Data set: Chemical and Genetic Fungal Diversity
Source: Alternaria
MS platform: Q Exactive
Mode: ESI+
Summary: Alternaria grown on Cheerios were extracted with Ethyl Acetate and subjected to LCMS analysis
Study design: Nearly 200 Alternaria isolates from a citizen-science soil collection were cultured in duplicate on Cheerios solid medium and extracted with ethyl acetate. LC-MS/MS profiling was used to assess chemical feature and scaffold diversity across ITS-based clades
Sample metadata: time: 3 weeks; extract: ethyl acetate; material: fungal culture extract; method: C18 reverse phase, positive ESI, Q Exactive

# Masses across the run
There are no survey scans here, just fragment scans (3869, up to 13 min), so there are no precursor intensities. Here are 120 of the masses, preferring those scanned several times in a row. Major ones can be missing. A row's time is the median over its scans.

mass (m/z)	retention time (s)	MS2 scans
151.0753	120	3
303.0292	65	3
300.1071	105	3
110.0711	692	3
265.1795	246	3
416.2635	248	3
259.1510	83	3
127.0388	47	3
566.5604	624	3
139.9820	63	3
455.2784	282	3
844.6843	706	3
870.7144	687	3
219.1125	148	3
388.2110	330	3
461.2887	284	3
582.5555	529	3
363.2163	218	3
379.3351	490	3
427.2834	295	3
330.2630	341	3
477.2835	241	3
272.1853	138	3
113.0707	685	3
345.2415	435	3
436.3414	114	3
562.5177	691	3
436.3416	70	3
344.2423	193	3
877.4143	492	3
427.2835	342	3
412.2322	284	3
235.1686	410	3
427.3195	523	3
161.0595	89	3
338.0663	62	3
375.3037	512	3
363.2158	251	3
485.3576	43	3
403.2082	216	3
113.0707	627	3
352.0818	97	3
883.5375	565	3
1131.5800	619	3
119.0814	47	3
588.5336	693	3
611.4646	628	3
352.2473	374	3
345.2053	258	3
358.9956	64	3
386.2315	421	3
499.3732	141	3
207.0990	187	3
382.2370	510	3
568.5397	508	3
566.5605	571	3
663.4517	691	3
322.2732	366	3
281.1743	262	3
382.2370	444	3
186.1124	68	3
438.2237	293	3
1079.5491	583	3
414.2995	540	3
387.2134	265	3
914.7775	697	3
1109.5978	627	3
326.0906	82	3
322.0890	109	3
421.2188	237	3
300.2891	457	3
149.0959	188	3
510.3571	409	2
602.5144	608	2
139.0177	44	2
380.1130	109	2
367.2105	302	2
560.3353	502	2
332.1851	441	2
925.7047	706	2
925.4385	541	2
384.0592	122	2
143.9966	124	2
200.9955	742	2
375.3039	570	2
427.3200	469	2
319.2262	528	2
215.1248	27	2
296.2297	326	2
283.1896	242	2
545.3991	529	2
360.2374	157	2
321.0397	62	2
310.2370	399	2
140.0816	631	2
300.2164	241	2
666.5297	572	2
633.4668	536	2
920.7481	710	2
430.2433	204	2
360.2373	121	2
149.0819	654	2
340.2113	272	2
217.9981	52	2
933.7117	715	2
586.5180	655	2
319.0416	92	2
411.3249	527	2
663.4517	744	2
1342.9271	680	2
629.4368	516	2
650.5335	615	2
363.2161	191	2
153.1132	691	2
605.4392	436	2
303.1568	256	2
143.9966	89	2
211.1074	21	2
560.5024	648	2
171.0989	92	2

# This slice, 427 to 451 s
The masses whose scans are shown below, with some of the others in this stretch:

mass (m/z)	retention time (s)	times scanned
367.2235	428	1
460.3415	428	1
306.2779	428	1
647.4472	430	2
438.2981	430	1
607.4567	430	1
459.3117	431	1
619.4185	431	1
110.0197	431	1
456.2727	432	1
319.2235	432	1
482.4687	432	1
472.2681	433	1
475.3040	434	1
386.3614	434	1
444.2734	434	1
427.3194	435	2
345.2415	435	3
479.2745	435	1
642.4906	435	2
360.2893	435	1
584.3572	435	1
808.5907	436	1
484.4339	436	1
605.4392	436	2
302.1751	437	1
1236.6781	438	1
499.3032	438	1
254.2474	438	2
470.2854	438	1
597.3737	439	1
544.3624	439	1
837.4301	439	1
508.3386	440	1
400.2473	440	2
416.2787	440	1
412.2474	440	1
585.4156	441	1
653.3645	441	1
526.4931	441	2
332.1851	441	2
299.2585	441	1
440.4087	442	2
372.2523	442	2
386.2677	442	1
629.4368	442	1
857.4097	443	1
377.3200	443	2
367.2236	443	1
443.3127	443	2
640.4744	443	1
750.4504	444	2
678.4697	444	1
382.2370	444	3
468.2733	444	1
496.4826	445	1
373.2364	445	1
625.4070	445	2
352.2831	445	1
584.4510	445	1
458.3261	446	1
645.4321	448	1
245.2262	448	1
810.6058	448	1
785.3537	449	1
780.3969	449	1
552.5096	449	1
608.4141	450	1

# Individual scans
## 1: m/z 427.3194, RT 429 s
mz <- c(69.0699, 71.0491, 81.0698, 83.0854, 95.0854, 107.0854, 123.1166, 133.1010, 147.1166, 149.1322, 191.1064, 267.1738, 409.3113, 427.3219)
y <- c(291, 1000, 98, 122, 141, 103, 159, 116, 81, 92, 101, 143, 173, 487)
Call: Composition C28H43O3+; not identified further. Estimated probability 0.98.
Peaks: 69.0699 C5H9+; 71.0491 C4H7O+; 81.0698 C6H9+; 83.0854 C6H11+; 95.0854 C7H11+; 107.0854 C8H11+; 123.1166 C9H15+; 133.1010 C10H13+; 147.1166 C11H15+; 149.1322 C11H17+; 191.1064 C12H15O2+; 267.1738 C19H23O+; 427.3219 precursor

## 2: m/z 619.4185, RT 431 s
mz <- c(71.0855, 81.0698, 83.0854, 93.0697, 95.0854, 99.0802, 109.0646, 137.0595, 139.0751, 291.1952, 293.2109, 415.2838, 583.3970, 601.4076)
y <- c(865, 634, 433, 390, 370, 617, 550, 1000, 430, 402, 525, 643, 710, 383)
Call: Ion C36H59O8+, likely [M+H]+ of C36H58O8; structure open. Estimated probability 0.85.
Peaks: 71.0855 C5H11+; 81.0698 C6H9+; 83.0854 C6H11+; 93.0697 C7H9+; 95.0854 C7H11+; 99.0802 C6H11O+; 109.0646 C7H9O+; 137.0595 C8H9O2+; 139.0751 C8H11O2+; 291.1952 C18H27O3+; 293.2109 C18H29O3+; 415.2838 C26H39O4+; 583.3970 C36H55O6+ (loss of 2 H2O); 601.4076 C36H57O7+ (loss of H2O)

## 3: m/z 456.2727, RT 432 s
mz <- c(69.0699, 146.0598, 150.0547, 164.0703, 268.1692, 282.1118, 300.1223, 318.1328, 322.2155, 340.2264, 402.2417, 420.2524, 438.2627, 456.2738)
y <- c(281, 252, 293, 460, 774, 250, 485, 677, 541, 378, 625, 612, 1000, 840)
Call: Composition C27H38NO5+; not identified further. Estimated probability 0.99.
Peaks: 69.0699 C5H9+; 146.0598 C9H8NO+; 150.0547 C8H8NO2+; 164.0703 C9H10NO2+; 268.1692 C18H22NO+; 282.1118 C17H16NO3+; 300.1223 C17H18NO4+; 318.1328 C17H20NO5+; 322.2155 C22H28NO+; 340.2264 C22H30NO2+; 402.2417 C27H32NO2+ (loss of 3 H2O); 420.2524 C27H34NO3+ (loss of 2 H2O); 438.2627 C27H36NO4+ (loss of H2O); 456.2738 precursor

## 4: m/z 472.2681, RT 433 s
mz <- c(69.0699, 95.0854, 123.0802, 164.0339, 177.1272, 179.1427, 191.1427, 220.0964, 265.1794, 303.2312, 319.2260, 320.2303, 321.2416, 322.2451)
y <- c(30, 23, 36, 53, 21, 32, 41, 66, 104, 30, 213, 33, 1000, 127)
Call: Formula candidates: C27H38NO6+, score 0.62. If C27H38NO6+: assigned product ions: 321.2416 C20H33O3+, 319.2260 C20H31O3+, 265.1794 C16H25O3+, 220.0964 C12H14NO3+, 191.1427 C13H19O+, 164.0339 C8H6NO3+. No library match.

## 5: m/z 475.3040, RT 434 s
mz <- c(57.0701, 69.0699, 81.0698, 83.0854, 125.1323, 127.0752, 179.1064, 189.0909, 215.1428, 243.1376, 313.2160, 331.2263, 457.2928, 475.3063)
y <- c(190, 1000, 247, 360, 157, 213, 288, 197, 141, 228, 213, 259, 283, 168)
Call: Ion formula probably C28H43O6+. Estimated probability 0.70.
Peaks: 57.0701 C4H9+; 69.0699 C5H9+; 81.0698 C6H9+; 83.0854 C6H11+; 125.1323 C9H17+; 127.0752 C7H11O2+; 179.1064 C11H15O2+; 189.0909 C12H13O2+; 215.1428 C15H19O+; 243.1376 C16H19O2+; 313.2160 C21H29O2+; 331.2263 C21H31O3+; 457.2928 C28H41O5+ (loss of H2O); 475.3063 precursor

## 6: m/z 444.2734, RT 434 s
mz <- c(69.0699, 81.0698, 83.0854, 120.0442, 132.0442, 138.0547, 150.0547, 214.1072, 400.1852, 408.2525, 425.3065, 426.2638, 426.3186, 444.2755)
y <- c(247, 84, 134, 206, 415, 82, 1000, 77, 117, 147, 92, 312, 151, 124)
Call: Composition C26H38NO5+; not identified further. Estimated probability 0.94.
Peaks: 69.0699 C5H9+; 81.0698 C6H9+; 83.0854 C6H11+; 120.0442 C7H6NO+; 132.0442 C8H6NO+; 138.0547 C7H8NO2+; 150.0547 C8H8NO2+; 214.1072 C10H16NO4+; 408.2525 C26H34NO3+ (loss of 2 H2O); 426.2638 C26H36NO4+ (loss of H2O); 444.2755 precursor

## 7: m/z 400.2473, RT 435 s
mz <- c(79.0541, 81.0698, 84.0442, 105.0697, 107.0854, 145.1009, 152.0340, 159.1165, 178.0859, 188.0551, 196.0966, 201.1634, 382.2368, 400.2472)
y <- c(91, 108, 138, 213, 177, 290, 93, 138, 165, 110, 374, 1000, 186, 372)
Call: [M+H]+ of Altersetin (C24H33NO4); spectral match. CC=CC=CC1C=CC2CC(C)CCC2C1(C)C(O)=C1C(=O)C(C(C)O)N=C1O Ambiguous: CC=CC=CC1C=CC2CC(C)CCC2C1(C)C(=O)c1c(O)[nH]c(C(C)O)c1O fits too.
Peaks: 79.0541 C6H7+; 81.0698 C6H9+; 84.0442 C4H6NO+; 105.0697 C8H9+; 107.0854 C8H11+; 145.1009 C11H13+; 152.0340 C7H6NO3+; 159.1165 C12H15+; 178.0859 C10H12NO2+; 196.0966 C10H14NO3+; 201.1634 C15H21+; 382.2368 C24H32NO3+ (loss of H2O); 400.2472 precursor

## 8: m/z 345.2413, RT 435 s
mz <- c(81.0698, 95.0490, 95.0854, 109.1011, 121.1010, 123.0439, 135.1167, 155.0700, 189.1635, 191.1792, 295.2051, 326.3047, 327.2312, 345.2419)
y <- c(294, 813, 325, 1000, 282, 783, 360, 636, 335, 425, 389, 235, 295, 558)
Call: Composition C22H33O3+; not identified further. Estimated probability 1.00.
Peaks: 81.0698 C6H9+; 95.0490 C6H7O+; 95.0854 C7H11+; 109.1011 C8H13+; 123.0439 C7H7O2+; 135.1167 C10H15+; 155.0700 C8H11O3+; 189.1635 C14H21+; 191.1792 C14H23+; 295.2051 C21H27O+; 327.2312 C22H31O2+ (loss of H2O); 345.2419 precursor

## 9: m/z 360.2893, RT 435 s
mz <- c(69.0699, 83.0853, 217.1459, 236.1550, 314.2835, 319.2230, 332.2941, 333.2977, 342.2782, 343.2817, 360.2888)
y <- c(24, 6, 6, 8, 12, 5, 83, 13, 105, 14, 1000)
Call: Composition C23H38NO2+; not identified further. Estimated probability 0.99.
Peaks: 69.0699 C5H9+; 83.0853 C6H11+; 314.2835 C22H36N+ (loss of CH2O2); 332.2941 C22H38NO+ (loss of CO); 342.2782 C23H36NO+ (loss of H2O); 360.2888 precursor

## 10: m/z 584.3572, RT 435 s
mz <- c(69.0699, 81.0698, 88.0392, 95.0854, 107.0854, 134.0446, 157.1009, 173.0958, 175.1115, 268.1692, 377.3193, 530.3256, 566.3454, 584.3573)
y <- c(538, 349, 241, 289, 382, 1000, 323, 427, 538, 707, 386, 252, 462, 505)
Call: Ion formula probably C34H50NO7+. Estimated probability 0.76.
Peaks: 69.0699 C5H9+; 81.0698 C6H9+; 88.0392 C3H6NO2+; 95.0854 C7H11+; 107.0854 C8H11+; 134.0446 C4H8NO4+; 157.1009 C12H13+; 173.0958 C12H13O+; 175.1115 C12H15O+; 268.1692 C18H22NO+; 377.3193 C28H41+; 530.3256 C34H44NO4+ (loss of 3 H2O); 566.3454 C34H48NO6+ (loss of H2O); 584.3573 precursor

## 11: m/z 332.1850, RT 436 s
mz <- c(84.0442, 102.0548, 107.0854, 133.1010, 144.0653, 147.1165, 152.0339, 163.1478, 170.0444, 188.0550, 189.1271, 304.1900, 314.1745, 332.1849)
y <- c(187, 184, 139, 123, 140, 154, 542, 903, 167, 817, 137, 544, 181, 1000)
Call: Composition C19H26NO4+; not identified further. Estimated probability 1.00.
Peaks: 84.0442 C4H6NO+; 102.0548 C4H8NO2+; 107.0854 C8H11+; 133.1010 C10H13+; 144.0653 C6H10NO3+; 147.1165 C11H15+; 152.0339 C7H6NO3+; 163.1478 C12H19+; 170.0444 C7H8NO4+; 189.1271 C13H17O+; 304.1900 C18H26NO3+ (loss of CO); 314.1745 C19H24NO3+ (loss of H2O); 332.1849 precursor

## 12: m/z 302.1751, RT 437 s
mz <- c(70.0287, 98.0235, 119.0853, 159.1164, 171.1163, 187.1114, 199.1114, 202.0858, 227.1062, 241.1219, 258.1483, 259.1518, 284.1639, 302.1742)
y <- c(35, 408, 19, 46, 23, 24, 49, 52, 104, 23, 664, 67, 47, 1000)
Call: Composition C18H24NO3+; not identified further. Estimated probability 0.99.
Peaks: 70.0287 C3H4NO+; 98.0235 C4H4NO2+; 159.1164 C12H15+; 199.1114 C14H15O+; 202.0858 C12H12NO2+; 227.1062 C15H15O2+ (loss of C3H9NO); 258.1483 C16H20NO2+ (loss of C2H4O); 284.1639 C18H22NO2+ (loss of H2O); 302.1742 precursor

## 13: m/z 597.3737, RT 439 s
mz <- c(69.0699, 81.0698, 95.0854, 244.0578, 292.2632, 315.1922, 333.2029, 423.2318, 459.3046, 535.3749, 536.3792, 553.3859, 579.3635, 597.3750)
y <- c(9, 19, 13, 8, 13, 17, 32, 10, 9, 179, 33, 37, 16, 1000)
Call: Ion C34H54NaO7+, likely [M+Na]+ of C34H54O7; structure open. Estimated probability 0.97.
Peaks: 69.0699 C5H9+; 81.0698 C6H9+; 95.0854 C7H11+; 315.1922 C18H28NaO3+; 333.2029 C18H30NaO4+; 535.3749 C33H52NaO4+ (loss of CH2O3); 553.3859 C33H54NaO5+ (loss of CO2); 579.3635 C34H52NaO6+ (loss of H2O); 597.3750 precursor

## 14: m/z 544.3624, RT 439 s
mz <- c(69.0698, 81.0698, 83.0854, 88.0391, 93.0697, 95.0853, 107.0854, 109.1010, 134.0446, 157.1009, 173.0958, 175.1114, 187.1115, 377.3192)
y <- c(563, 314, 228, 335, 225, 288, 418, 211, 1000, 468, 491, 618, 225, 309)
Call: Composition C32H50NO6+; not identified further. Estimated probability 0.91.
Peaks: 69.0698 C5H9+; 81.0698 C6H9+; 83.0854 C6H11+; 88.0391 C3H6NO2+; 93.0697 C7H9+; 95.0853 C7H11+; 107.0854 C8H11+; 109.1010 C8H13+; 134.0446 C4H8NO4+; 157.1009 C12H13+; 173.0958 C12H13O+; 175.1114 C12H15O+; 187.1115 C13H15O+; 377.3192 C28H41+

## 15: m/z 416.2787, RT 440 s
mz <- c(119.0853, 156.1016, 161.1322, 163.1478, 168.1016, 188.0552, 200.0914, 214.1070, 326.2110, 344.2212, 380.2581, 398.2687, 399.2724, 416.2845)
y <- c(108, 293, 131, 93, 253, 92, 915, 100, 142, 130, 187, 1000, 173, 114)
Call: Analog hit: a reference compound | CCC(C)c1c(O)c(C(=O)C2C3C(C)CC(C)CC3C=CC2C2(C)OC2C)c(O)n1C | [M+H]+ | delta -14.0157 | -CH2. Likely C25H37NO4, observed as [M+H]+. Reads as one CH2 fewer (demethylated form or lower homolog). Treat the relationship as a lead only.
Peaks: 119.0853 C9H11+; 156.1016 C8H14NO2+; 161.1322 C12H17+; 163.1478 C12H19+; 168.1016 C9H14NO2+; 200.0914 C9H14NO4+; 214.1070 C10H16NO4+; 326.2110 C21H28NO2+ (loss of C4H10O2); 344.2212 C21H30NO3+ (loss of C4H8O); 380.2581 C25H34NO2+ (loss of 2 H2O); 398.2687 C25H36NO3+ (loss of H2O)

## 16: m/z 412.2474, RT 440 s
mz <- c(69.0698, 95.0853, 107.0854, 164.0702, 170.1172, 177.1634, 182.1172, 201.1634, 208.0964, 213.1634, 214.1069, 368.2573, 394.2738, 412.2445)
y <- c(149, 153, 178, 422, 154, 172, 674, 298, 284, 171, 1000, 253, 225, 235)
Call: Ion formula probably C25H34NO4+. Estimated probability 0.86.
Peaks: 69.0698 C5H9+; 95.0853 C7H11+; 107.0854 C8H11+; 164.0702 C9H10NO2+; 170.1172 C9H16NO2+; 177.1634 C13H21+; 182.1172 C10H16NO2+; 201.1634 C15H21+; 208.0964 C11H14NO3+; 213.1634 C16H21+; 214.1069 C10H16NO4+; 368.2573 C24H34NO2+ (loss of CO2); 412.2445 precursor

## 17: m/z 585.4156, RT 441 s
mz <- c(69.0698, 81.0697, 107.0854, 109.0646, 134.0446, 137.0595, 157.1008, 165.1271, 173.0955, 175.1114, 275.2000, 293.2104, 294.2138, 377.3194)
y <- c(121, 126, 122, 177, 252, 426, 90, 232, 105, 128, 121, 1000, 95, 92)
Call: Composition C36H57O6+; not identified further. Estimated probability 0.96.
Peaks: 69.0698 C5H9+; 81.0697 C6H9+; 107.0854 C8H11+; 109.0646 C7H9O+; 137.0595 C8H9O2+; 157.1008 C12H13+; 165.1271 C11H17O+; 173.0955 C12H13O+; 175.1114 C12H15O+; 275.2000 C18H27O2+; 293.2104 C18H29O3+; 377.3194 C28H41+

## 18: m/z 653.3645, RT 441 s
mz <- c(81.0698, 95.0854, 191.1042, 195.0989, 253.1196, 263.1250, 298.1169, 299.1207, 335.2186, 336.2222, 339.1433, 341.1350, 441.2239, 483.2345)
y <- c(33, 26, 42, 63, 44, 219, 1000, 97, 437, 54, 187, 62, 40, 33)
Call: Ion formula probably C36H54NaO9+. Estimated probability 0.57.
Peaks: 191.1042 C10H16NaO2+; 195.0989 C9H16NaO3+; 253.1196 C15H18NaO2+; 263.1250 C13H20NaO4+; 298.1169 C16H19NaO4+•; 335.2186 C18H32NaO4+; 339.1433 C17H23O7+; 341.1350 C18H22NaO5+; 441.2239 C24H34NaO6+
Possible structures for C36H54O9 [M+Na]+ (probability): Ganoderic acid Mb, CC(=O)OC(CC=C(C)C(=O)O)C(C)C1CC(OC(C)=O)C2(C)C3=C(CCC12C)C1(C)CCC(OC(C)=O)C(C)(C)C1CC3O 11%; CC(=O)OC1CC2C(C)(CCC(OC(C)=O)C2(C)C)C2=C1C1(C)C(O)CC(C(C)C(CC=C(C)C(=O)O)OC(C)=O)C1(C)CC2 4%; none of these 85%

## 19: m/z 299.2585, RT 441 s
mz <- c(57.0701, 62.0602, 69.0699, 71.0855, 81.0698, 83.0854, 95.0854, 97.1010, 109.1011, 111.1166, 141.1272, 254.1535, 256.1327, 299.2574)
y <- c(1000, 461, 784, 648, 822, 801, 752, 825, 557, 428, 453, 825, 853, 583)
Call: Ion formula probably C18H35O3+. Estimated probability 0.80.
Peaks: 57.0701 C4H9+; 69.0699 C5H9+; 71.0855 C5H11+; 81.0698 C6H9+; 83.0854 C6H11+; 95.0854 C7H11+; 97.1010 C7H13+; 109.1011 C8H13+; 111.1166 C8H15+; 141.1272 C9H17O+; 299.2574 precursor

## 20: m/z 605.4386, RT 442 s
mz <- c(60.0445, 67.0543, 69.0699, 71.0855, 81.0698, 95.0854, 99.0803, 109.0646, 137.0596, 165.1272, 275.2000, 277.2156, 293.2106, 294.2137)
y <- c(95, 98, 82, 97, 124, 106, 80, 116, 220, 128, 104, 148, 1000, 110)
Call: By mass alone: 165.1272 C11H17O+, 137.0596 C8H9O2+, 109.0646 C7H9O+, 99.0803 C6H11O+, 95.0854 C7H11+, 81.0698 C6H9+, 71.0855 C5H11+, 69.0699 C5H9+, 67.0543 C5H7+, 60.0445 C2H6NO+. Formula candidates: C36H61O7+, score 0.22. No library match.

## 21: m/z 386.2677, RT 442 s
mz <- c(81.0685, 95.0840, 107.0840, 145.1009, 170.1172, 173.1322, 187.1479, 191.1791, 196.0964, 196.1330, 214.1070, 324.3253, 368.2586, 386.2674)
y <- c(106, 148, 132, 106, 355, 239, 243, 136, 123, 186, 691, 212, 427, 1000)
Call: Ion C24H36NO3+, likely [M+H]+ of C24H35NO3; structure open. Estimated probability 0.79.
Peaks: 145.1009 C11H13+; 170.1172 C9H16NO2+; 173.1322 C13H17+; 187.1479 C14H19+; 191.1791 C14H23+; 196.0964 C10H14NO3+; 196.1330 C11H18NO2+; 368.2586 C24H34NO2+ (loss of H2O); 386.2674 precursor

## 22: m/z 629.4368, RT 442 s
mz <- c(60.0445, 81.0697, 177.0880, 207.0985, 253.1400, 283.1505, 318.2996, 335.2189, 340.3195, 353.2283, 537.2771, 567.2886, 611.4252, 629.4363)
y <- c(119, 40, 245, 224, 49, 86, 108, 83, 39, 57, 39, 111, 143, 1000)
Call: Ion C36H62NaO7+, likely [M+Na]+ of C36H62O7; structure open. Estimated probability 0.76.
Peaks: 81.0697 C6H9+; 177.0880 C9H14NaO2+; 207.0985 C10H16NaO3+; 253.1400 C12H22NaO4+; 283.1505 C13H24NaO5+; 335.2189 C18H32NaO4+; 353.2283 C18H34NaO5+; 611.4252 C36H60NaO6+ (loss of H2O); 629.4363 precursor

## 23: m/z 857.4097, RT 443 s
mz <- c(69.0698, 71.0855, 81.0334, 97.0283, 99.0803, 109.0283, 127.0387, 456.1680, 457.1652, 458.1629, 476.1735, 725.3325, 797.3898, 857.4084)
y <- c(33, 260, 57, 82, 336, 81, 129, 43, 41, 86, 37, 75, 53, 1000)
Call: Ion formula probably C40H66NaO18+. This ion alone may not settle the call. Estimated probability 0.66.
Peaks: 69.0698 C5H9+; 71.0855 C5H11+; 81.0334 C5H5O+; 97.0283 C5H5O2+; 99.0803 C6H11O+; 109.0283 C6H5O2+; 127.0387 C6H7O3+; 457.1652 C28H25O6+; 725.3325 C34H54NaO15+; 797.3898 C38H62NaO16+ (loss of C2H4O2); 857.4084 precursor

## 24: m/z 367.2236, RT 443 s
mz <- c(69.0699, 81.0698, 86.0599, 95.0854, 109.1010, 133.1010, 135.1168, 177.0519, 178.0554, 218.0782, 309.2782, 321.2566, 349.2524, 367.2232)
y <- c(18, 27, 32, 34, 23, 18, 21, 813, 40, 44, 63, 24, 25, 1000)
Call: Ion formula probably C22H32NaO3+. Estimated probability 0.81. Likely class: Prenol lipids.
Peaks: 95.0854 C7H11+; 177.0519 C8H10NaO3+; 367.2232 precursor
Possible structures for C22H32O3 [M+Na]+ (probability): Tricycloalternarene 4a, COC1CCC(=O)C2=C1OC1(C)CC=C(C(C)CCC=C(C)C)C1C2 19%; Tricycloalternarene 4b, COC1CCC2=C(CC3C(C(C)CCC=C(C)C)=CCC3(C)O2)C1=O 16%; none of these 65%

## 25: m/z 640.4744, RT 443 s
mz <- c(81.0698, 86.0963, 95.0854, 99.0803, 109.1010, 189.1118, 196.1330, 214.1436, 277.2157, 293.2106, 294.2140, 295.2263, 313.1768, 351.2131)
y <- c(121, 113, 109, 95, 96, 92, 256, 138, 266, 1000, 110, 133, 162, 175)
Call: By mass alone: 109.1010 C8H13+, 99.0803 C6H11O+, 95.0854 C7H11+, 86.0963 C5H12N+, 81.0698 C6H9+. Formula candidates: C34H67NNaO8+, score 0.08. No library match.

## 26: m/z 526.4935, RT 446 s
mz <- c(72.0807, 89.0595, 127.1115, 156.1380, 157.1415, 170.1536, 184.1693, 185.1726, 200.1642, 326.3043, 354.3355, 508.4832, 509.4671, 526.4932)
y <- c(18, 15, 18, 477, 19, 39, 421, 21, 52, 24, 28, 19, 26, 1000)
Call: Ion formula probably C31H64N3O3+. This scan alone may not settle the call. Estimated probability 0.68.
Peaks: 156.1380 C9H18NO+; 170.1536 C10H20NO+; 184.1693 C11H22NO+; 200.1642 C11H22NO2+; 326.3043 C20H40NO2+; 354.3355 C22H44NO2+; 509.4671 C31H61N2O3+ (loss of NH3); 526.4932 precursor

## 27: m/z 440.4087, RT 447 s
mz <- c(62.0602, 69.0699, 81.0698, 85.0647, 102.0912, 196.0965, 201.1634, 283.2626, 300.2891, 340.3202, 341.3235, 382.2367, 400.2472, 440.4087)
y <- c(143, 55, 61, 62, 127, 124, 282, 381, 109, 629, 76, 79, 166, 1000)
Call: Ion formula probably C27H54NO3+. Estimated probability 0.56.
Peaks: 62.0602 C2H8NO+; 69.0699 C5H9+; 81.0698 C6H9+; 85.0647 C5H9O+; 102.0912 C5H12NO+; 201.1634 C15H21+; 283.2626 C18H35O2+; 300.2891 C18H38NO2+; 340.3202 C21H42NO2+; 440.4087 precursor
Possible structures for C27H53NO3 [M+H]+ (probability): CCCCCCCCCCCCCCCC(=O)OCCN1C(C)(C)CC(O)CC1(C)C (in silico) 14%; none of these 86%

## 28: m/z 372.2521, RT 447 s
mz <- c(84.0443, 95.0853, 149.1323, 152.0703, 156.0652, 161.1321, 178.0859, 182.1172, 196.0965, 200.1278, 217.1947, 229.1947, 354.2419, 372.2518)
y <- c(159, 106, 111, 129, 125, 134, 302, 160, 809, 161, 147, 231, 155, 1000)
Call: Ion C23H34NO3+, likely [M+H]+ of C23H33NO3; structure open. Estimated probability 0.87.
Peaks: 84.0443 C4H6NO+; 95.0853 C7H11+; 149.1323 C11H17+; 152.0703 C8H10NO2+; 156.0652 C7H10NO3+; 161.1321 C12H17+; 178.0859 C10H12NO2+; 182.1172 C10H16NO2+; 196.0965 C10H14NO3+; 200.1278 C10H18NO3+; 217.1947 C16H25+; 229.1947 C17H25+; 354.2419 C23H32NO2+ (loss of H2O); 372.2518 precursor

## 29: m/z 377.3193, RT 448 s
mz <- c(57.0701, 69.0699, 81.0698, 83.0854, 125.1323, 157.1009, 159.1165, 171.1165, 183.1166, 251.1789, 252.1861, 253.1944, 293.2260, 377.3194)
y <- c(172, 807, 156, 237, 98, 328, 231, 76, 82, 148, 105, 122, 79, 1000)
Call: Composition C28H41+; not identified further. Estimated probability 0.99.
Peaks: 57.0701 C4H9+; 69.0699 C5H9+; 81.0698 C6H9+; 83.0854 C6H11+; 125.1323 C9H17+; 157.1009 C12H13+; 159.1165 C12H15+; 171.1165 C13H15+; 183.1166 C14H15+; 251.1789 C19H23+; 252.1861 C19H24+•; 253.1944 C19H25+; 293.2260 C22H29+ (loss of C6H12); 377.3194 precursor

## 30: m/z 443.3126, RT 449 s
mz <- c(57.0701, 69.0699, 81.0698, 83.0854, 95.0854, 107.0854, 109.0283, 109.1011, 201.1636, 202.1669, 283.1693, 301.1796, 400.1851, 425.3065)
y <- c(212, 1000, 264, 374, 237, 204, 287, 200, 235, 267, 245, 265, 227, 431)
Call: Ion formula probably C28H43O4+. Estimated probability 0.56.
Peaks: 57.0701 C4H9+; 69.0699 C5H9+; 81.0698 C6H9+; 83.0854 C6H11+; 95.0854 C7H11+; 107.0854 C8H11+; 109.0283 C6H5O2+; 109.1011 C8H13+; 201.1636 C15H21+; 283.1693 C19H23O2+; 301.1796 C19H25O3+

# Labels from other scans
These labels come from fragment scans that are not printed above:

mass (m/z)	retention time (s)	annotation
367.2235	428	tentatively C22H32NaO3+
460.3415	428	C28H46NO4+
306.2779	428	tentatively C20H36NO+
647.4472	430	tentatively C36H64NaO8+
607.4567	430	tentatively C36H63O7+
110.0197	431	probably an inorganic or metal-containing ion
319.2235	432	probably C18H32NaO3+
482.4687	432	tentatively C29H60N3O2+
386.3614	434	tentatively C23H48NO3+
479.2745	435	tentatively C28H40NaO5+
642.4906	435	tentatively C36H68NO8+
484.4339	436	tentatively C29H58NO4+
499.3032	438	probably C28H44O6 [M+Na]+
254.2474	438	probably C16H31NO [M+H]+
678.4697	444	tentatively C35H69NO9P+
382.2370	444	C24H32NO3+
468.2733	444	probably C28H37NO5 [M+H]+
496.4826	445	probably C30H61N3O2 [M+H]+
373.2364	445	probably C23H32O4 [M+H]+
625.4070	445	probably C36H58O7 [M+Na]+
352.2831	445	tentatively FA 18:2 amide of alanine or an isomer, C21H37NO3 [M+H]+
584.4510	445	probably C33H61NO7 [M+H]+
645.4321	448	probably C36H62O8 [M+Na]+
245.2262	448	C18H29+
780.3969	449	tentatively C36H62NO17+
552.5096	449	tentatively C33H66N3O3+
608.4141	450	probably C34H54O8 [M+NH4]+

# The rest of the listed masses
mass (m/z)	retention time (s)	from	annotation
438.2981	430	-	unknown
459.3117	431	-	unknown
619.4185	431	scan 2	probably C36H58O8 [M+H]+
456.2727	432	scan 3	C27H38NO5+
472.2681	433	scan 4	unknown
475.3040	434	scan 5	tentatively C28H43O6+
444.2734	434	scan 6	C26H38NO5+
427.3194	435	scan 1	C28H43O3+
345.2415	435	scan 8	C22H33O3+
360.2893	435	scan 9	C23H38NO2+
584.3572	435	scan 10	tentatively C34H50NO7+
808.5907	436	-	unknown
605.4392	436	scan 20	unknown
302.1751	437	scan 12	C18H24NO3+
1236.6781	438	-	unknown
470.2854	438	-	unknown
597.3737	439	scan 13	probably C34H54O7 [M+Na]+
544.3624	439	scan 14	C32H50NO6+
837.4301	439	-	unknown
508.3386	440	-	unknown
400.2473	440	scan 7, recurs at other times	putatively Altersetin or an isomer, C24H33NO4 [M+H]+ (perhaps background, or a peak's tail)
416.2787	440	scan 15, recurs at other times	probably C25H37NO4 [M+H]+ (perhaps background, or a peak's tail)
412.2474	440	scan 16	tentatively C25H34NO4+
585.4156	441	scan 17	C36H57O6+
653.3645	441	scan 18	tentatively C36H54NaO9+
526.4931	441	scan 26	tentatively C31H64N3O3+
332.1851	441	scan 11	C19H26NO4+
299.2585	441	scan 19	tentatively C18H35O3+
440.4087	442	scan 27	tentatively C27H54NO3+
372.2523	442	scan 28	probably C23H33NO3 [M+H]+
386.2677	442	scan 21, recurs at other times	probably C24H35NO3 [M+H]+ (perhaps background, or a peak's tail)
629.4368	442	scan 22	probably C36H62O7 [M+Na]+
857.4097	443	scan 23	tentatively C40H66NaO18+
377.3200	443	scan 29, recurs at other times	C28H41+ (perhaps background, or a peak's tail)
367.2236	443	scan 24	tentatively C22H32NaO3+
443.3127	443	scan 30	tentatively C28H43O4+
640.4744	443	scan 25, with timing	probably [M+NH4]+ of the molecule that gives 645.4321 (C36H62O8)
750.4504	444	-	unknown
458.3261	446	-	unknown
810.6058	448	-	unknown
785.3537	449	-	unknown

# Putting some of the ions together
- At 448 s, 2 masses probably come from one molecule, C36H62O8: 645.4321 [M+Na]+ and 640.4744 [M+NH4]+.